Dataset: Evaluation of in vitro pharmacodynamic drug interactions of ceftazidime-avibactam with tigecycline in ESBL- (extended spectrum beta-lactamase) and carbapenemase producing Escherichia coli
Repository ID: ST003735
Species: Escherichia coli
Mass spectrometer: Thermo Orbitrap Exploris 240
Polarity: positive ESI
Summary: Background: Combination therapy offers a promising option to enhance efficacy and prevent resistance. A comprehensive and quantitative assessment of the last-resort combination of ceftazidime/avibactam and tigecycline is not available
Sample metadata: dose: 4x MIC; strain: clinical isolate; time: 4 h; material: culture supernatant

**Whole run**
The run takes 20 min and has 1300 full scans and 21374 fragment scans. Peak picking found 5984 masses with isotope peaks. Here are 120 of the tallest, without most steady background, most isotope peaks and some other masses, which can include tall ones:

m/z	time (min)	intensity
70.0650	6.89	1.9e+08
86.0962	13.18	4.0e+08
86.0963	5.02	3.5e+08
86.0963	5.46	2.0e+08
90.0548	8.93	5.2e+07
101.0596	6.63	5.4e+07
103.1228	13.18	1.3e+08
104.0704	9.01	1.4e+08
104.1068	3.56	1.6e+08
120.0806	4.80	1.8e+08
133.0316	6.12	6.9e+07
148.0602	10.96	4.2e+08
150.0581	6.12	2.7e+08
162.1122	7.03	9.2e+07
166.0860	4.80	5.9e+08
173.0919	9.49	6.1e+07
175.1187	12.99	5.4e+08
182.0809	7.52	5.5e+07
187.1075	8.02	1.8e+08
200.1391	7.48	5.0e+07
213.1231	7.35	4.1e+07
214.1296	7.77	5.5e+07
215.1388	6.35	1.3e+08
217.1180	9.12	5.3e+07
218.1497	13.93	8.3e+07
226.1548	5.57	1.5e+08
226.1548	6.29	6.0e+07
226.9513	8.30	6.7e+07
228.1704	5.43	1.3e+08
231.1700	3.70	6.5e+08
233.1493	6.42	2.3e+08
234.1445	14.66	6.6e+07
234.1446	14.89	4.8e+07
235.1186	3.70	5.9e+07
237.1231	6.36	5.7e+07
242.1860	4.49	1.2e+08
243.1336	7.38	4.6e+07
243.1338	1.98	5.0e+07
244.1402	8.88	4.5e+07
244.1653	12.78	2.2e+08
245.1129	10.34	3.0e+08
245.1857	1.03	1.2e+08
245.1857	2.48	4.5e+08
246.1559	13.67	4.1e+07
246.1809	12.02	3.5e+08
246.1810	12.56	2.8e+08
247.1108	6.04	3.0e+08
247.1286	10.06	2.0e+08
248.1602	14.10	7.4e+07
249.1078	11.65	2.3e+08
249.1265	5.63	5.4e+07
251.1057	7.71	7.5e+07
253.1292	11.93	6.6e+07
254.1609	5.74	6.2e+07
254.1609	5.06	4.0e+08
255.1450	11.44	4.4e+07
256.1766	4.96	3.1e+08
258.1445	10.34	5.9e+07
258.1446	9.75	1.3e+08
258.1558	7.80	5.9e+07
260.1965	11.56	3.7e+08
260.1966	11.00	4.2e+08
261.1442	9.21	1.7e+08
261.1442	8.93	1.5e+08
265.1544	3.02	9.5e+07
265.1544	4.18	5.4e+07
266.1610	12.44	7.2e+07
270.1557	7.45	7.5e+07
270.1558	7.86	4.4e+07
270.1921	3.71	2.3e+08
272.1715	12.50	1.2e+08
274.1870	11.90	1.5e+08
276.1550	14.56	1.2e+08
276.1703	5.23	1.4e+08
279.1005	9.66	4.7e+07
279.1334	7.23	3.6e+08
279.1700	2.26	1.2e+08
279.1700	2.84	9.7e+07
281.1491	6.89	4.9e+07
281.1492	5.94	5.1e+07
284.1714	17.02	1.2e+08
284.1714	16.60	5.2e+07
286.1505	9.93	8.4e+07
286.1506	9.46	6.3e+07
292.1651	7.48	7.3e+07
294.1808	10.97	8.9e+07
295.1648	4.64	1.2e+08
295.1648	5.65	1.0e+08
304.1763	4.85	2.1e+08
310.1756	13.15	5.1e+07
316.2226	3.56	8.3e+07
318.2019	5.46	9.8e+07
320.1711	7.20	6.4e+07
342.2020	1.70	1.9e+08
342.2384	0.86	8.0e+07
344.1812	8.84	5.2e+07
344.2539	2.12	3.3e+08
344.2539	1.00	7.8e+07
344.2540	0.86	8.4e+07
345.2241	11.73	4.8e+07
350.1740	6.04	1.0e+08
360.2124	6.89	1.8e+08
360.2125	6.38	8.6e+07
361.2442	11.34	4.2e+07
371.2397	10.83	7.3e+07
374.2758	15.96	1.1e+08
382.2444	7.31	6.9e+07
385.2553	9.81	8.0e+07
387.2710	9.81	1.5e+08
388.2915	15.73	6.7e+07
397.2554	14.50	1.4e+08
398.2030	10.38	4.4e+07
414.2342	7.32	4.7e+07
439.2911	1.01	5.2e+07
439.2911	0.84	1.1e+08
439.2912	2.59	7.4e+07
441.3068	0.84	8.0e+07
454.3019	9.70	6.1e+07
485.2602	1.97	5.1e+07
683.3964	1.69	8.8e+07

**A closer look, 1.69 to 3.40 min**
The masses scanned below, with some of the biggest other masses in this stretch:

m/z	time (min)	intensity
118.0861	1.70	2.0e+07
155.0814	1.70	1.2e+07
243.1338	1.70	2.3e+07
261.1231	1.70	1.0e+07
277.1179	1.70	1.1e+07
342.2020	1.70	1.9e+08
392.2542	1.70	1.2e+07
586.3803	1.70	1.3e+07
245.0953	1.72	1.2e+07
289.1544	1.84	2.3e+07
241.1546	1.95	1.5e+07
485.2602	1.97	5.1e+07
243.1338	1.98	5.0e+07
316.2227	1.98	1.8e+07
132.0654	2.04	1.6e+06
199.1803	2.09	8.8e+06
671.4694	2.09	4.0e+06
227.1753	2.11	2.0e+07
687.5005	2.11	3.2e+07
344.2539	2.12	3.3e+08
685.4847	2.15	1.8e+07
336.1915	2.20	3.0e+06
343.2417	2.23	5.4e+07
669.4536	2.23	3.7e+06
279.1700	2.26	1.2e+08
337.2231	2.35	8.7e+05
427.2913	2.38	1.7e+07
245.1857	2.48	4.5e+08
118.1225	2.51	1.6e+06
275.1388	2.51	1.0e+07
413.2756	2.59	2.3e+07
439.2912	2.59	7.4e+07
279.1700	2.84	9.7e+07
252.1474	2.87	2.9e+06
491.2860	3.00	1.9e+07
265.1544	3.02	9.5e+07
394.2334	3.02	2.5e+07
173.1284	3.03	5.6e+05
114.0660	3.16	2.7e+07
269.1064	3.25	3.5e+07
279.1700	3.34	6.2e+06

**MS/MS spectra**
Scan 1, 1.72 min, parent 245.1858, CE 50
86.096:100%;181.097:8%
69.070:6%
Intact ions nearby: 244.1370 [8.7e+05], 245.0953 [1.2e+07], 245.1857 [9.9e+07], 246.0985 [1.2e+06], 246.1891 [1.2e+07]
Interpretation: Ion formula C12H25N2O3+; adduct and structure open. May be an in-source fragment. Confidence 1.00.
Fragment ions:
  86.096 = C5H12N+ (loss of C7H13NO3)
  69.070 = C5H9+ (loss of C7H16N2O3)

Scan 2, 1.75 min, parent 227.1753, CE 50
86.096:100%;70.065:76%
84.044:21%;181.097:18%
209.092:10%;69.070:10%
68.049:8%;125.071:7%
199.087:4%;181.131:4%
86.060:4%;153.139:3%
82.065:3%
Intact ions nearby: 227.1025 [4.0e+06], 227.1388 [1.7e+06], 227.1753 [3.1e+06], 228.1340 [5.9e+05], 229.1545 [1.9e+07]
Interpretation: Ion formula C12H23N2O2+; adduct and structure open. Confidence 0.99. Class: Carboxylic acids and derivatives.
Fragment ions:
  125.071 = C6H9N2O+ (loss of C6H14O)
  86.096 = C5H12N+ (loss of C7H11NO2)
  84.044 = C4H6NO+ (loss of C8H17NO)
  70.065 = C4H8N+ (loss of C8H15NO2)
  69.070 = C5H9+ (loss of C7H14N2O2)
  68.049 = C4H6N+ (loss of C8H17NO2)

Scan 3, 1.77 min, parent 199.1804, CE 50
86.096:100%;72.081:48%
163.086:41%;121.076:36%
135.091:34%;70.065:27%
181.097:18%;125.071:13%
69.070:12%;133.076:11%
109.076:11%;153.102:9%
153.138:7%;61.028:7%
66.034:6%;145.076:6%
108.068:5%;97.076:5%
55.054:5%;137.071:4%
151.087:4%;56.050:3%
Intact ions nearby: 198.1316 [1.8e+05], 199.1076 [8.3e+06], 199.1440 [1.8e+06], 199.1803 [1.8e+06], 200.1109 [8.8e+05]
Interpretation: Ion formula C11H23N2O+; adduct and structure open. May be an in-source fragment. Confidence 0.95.
Fragment ions:
  153.138 = C9H17N2+ (loss of C2H6O)
  109.076 = C6H9N2+
  97.076 = C5H9N2+ (loss of C6H14O)
  86.096 = C5H12N+ (loss of C6H11NO)
  72.081 = C4H10N+ (loss of C7H13NO)
  70.065 = C4H8N+ (loss of C7H15NO)
  69.070 = C5H9+ (loss of C6H14N2O)
  66.034 = C4H4N+
  55.054 = C4H7+ (loss of C7H16N2O)

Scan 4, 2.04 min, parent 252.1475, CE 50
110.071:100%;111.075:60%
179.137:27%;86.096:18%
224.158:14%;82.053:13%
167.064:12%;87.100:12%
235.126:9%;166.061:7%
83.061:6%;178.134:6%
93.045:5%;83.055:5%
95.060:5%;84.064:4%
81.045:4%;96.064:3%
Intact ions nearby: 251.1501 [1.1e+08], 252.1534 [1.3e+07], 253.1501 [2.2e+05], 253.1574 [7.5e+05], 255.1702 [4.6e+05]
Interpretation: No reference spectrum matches. No confident formula. Fragments with one fitting formula: 110.071 C5H8N3+, 95.060 C5H7N2+, 93.045 C5H5N2+, 86.096 C5H12N+. Commonly read as 110.071 (histidine immonium), 86.096 (leucine or isoleucine immonium), though other structures fit. The spectrum may be mixed.

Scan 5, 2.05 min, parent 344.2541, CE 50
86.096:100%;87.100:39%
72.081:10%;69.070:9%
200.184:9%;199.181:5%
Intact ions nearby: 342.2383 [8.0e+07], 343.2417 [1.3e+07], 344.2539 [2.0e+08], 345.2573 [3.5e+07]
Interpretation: C17H34N3O4+; most likely C17H33N3O4 as [M+H]+. No structure assigned. Confidence 1.00.
Chance of each structure for C17H33N3O4 [M+H]+:
  Ile-Ile-Val, CCC(C)C(N)C(=O)NC(C(=O)NC(C(=O)O)C(C)C)C(C)CC, p=8%
  Leu-Ile-Val, CCC(C)C(NC(=O)C(N)CC(C)C)C(=O)NC(C(=O)O)C(C)C, p=7%
  Ile-Leu-Val, CCC(C)C(N)C(=O)NC(CC(C)C)C(=O)NC(C(=O)O)C(C)C, p=6%
  Leu-Leu-Val, CC(C)CC(N)C(=O)NC(CC(C)C)C(=O)NC(C(=O)O)C(C)C, p=4%
  something else, p=75%
Fragment ions:
  199.181 = C11H23N2O+ (loss of C6H11NO3)
  86.096 = C5H12N+
  72.081 = C4H10N+
  69.070 = C5H9+

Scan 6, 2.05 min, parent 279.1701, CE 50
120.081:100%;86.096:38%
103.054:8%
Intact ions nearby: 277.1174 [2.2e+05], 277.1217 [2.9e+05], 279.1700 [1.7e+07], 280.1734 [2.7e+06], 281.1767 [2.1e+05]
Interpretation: Tentatively H-Phe-Leu-OH, CC(C)CC(NC(=O)C(N)Cc1ccccc1)C(=O)O or a related isomer (C15H22N2O3, [M+H]+). Confidence 0.54. Class: Carboxylic acids and derivatives.
Fragment ions:
  120.081 = C8H10N+ (loss of C7H13NO3)
  103.054 = C8H7+ (loss of C7H16N2O3)
  86.096 = C5H12N+ (loss of C10H11NO3)

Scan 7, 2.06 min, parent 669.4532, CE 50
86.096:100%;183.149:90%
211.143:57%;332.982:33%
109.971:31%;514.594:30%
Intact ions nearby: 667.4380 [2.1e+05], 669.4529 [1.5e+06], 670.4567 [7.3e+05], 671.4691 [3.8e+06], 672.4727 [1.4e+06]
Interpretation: Best ion formula, uncertain: C33H61N6O8+. This scan alone may not settle the call. Confidence 0.71.
Fragment ions:
  211.143 = C11H19N2O2+
  183.149 = C10H19N2O+
  86.096 = C5H12N+

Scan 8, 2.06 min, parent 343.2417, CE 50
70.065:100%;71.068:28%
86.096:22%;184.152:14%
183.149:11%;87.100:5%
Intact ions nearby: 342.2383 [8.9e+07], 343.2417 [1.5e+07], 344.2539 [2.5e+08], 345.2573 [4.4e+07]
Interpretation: Tentatively diprotin A, CCC(C)C(N)C(=O)N1CCCC1C(=O)NC(C(=O)O)C(C)CC or a related isomer (C17H31N3O4, [M+H]+). Confidence 0.57. Class: Carboxylic acids and derivatives. The selected precursor is its M+1 isotope peak.

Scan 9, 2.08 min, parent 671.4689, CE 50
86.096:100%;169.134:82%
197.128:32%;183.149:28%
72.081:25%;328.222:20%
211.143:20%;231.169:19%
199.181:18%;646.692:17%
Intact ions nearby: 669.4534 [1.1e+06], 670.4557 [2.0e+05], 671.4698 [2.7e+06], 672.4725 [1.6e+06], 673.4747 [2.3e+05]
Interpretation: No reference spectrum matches. No confident formula. Fragments with one fitting formula: 86.096 C5H12N+, 72.081 C4H10N+. Commonly read as 86.096 (leucine or isoleucine immonium), though other structures fit.

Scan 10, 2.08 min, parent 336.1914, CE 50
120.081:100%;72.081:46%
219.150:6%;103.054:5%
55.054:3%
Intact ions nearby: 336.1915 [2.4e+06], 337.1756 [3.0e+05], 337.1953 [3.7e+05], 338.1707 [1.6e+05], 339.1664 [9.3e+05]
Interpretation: C17H26N3O4+; most likely C17H25N3O4 as [M+H]+. No structure assigned. Confidence 1.00.
Fragment ions:
  219.150 = C13H19N2O+ (loss of C4H7NO3)
  120.081 = C8H10N+
  103.054 = C8H7+
  72.081 = C4H10N+

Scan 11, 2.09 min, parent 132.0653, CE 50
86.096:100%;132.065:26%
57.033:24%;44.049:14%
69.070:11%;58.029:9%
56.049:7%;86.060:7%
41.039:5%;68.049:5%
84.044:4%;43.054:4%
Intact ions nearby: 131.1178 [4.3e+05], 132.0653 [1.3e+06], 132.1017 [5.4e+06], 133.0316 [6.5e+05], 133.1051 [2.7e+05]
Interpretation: Ion formula C5H10NO3+; adduct and structure open. Some main peaks are unassigned, so the spectrum may be mixed. The spectrum may be mixed.

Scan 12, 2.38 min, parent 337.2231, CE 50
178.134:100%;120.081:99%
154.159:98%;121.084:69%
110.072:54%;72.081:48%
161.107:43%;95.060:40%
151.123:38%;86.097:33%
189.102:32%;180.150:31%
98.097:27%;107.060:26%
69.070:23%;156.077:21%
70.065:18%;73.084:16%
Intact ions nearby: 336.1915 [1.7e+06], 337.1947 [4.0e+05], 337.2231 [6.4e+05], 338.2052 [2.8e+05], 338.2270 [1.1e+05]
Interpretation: Best ion formula, uncertain: C17H29N4O3+. Confidence 0.63.
Fragment ions:
  189.102 = C11H13N2O+ (loss of C6H16N2O2)
  180.150 = C10H18N3+ (loss of C7H11NO3)
  178.134 = C10H16N3+ (loss of C7H13NO3)
  161.107 = C10H13N2+ (loss of C7H16N2O3)
  156.077 = C6H10N3O2+ (loss of C11H19NO)
  154.159 = C10H20N+ (loss of C7H9N3O3)
  151.123 = C9H15N2+ (loss of C8H14N2O3)
  120.081 = C8H10N+
  110.072 = C5H8N3+
  107.060 = C6H7N2+
  98.097 = C6H12N+
  95.060 = C5H7N2+
  86.097 = C5H12N+
  72.081 = C4H10N+
  70.065 = C4H8N+
  69.070 = C5H9+

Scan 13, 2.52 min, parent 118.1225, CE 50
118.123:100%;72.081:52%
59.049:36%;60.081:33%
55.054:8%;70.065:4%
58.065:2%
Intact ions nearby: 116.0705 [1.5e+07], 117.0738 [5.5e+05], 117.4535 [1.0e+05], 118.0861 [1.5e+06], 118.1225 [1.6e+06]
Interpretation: Ion formula C6H16NO+; adduct and structure open. Confidence 1.00. Class: Organonitrogen compounds.
Fragment ions:
  118.123 = precursor
  72.081 = C4H10N+ (loss of C2H6O)
  70.065 = C4H8N+
  60.081 = C3H10N+ (loss of C3H6O)
  59.049 = C3H7O+ (loss of C3H9N)
  55.054 = C4H7+

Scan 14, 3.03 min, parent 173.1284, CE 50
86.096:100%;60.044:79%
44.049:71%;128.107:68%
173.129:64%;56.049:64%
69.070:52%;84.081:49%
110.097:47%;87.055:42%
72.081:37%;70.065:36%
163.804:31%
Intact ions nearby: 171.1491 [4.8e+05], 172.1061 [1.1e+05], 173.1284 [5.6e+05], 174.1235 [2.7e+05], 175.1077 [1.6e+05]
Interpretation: C8H17N2O2+; most likely C8H16N2O2 as [M+H]+. No structure assigned. Confidence 0.82.
Fragment ions:
  173.129 = precursor
  128.107 = C7H14NO+ (loss of CH3NO)
  110.097 = C7H12N+ (loss of CH5NO2)
  87.055 = C3H7N2O+ (loss of C5H10O)
  86.096 = C5H12N+ (loss of C3H5NO2)
  84.081 = C5H10N+ (loss of C3H7NO2)
  72.081 = C4H10N+ (loss of C4H7NO2)
  70.065 = C4H8N+ (loss of C4H9NO2)
  69.070 = C5H9+ (loss of C3H8N2O2)
  60.044 = C2H6NO+ (loss of C6H11NO)
  56.049 = C3H6N+ (loss of C5H11NO2)
  44.049 = C2H6N+ (loss of C6H11NO2)

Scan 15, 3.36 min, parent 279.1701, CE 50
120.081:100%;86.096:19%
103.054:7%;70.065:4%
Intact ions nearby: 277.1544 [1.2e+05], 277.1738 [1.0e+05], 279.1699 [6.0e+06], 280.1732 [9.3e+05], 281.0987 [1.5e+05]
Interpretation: C15H23N2O3+; most likely C15H22N2O3 as [M+H]+. No structure assigned. Confidence 1.00.
Chance of each structure for C15H22N2O3 [M+H]+:
  H-Phe-Leu-OH, CC(C)CC(NC(=O)C(N)Cc1ccccc1)C(=O)O, p=13%
  H-Ile-Phe, CCC(C)C(N)C(=O)NC(Cc1ccccc1)C(=O)O, p=4%
  Phenylalanylisoleucine, CCC(C)C(NC(=O)C(N)Cc1ccccc1)C(=O)O, p=4%
  something else, p=79%
Fragment ions:
  120.081 = C8H10N+ (loss of C7H13NO3)
  103.054 = C8H7+ (loss of C7H16N2O3)
  86.096 = C5H12N+ (loss of C10H11NO3)

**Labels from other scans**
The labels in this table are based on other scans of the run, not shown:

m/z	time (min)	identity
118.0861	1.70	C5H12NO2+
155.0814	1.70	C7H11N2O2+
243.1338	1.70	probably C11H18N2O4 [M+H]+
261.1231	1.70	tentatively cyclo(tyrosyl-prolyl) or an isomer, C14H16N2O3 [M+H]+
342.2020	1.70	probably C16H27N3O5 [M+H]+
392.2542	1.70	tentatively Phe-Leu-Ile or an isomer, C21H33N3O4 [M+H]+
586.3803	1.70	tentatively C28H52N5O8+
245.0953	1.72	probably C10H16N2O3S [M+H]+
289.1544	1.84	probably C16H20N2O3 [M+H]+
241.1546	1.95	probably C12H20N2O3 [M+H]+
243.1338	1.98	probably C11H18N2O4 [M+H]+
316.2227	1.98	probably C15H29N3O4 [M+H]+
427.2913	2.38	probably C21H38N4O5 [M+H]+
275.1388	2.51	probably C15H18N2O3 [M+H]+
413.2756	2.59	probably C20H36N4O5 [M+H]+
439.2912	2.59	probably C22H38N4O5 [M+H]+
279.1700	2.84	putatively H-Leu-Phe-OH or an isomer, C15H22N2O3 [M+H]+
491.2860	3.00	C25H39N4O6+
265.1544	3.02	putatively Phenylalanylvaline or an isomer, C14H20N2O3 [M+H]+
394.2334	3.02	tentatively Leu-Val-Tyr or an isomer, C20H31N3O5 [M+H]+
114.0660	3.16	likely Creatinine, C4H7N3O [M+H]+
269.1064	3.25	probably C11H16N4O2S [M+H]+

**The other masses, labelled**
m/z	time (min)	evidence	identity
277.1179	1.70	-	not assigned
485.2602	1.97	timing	probably [2M+H]+ of the molecule that gives 243.1338 (C11H18N2O4)
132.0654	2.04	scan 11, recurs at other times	probably C5H10NO3+ (the spectrum may be mixed) (perhaps background, or a peak's tail)
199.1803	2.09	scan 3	C11H23N2O+
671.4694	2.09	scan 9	not assigned
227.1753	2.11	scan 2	C12H23N2O2+
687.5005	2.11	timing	probably [2M+H]+ of the molecule that gives 344.2539 (C17H33N3O4)
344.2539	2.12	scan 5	probably C17H33N3O4 [M+H]+
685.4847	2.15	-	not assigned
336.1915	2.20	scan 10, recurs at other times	probably C17H25N3O4 [M+H]+ (perhaps background, or a peak's tail)
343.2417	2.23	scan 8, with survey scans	probably an isotope peak of 342.2383
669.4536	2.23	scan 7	tentatively C33H61N6O8+
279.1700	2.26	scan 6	tentatively H-Phe-Leu-OH or an isomer, C15H22N2O3 [M+H]+
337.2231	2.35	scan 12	tentatively C17H29N4O3+
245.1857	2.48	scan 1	C12H25N2O3+
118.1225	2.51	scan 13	C6H16NO+
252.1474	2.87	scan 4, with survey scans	probably an isotope peak of 251.1500
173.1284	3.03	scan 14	probably C8H16N2O2 [M+H]+
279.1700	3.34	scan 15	probably C15H22N2O3 [M+H]+

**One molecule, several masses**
- At 1.98 min, 2 masses probably come from one molecule, C11H18N2O4: 243.1338 [M+H]+ and 485.2602 [2M+H]+.
- At 2.12 min, 2 masses probably come from one molecule, C17H33N3O4: 344.2539 [M+H]+ and 687.5005 [2M+H]+.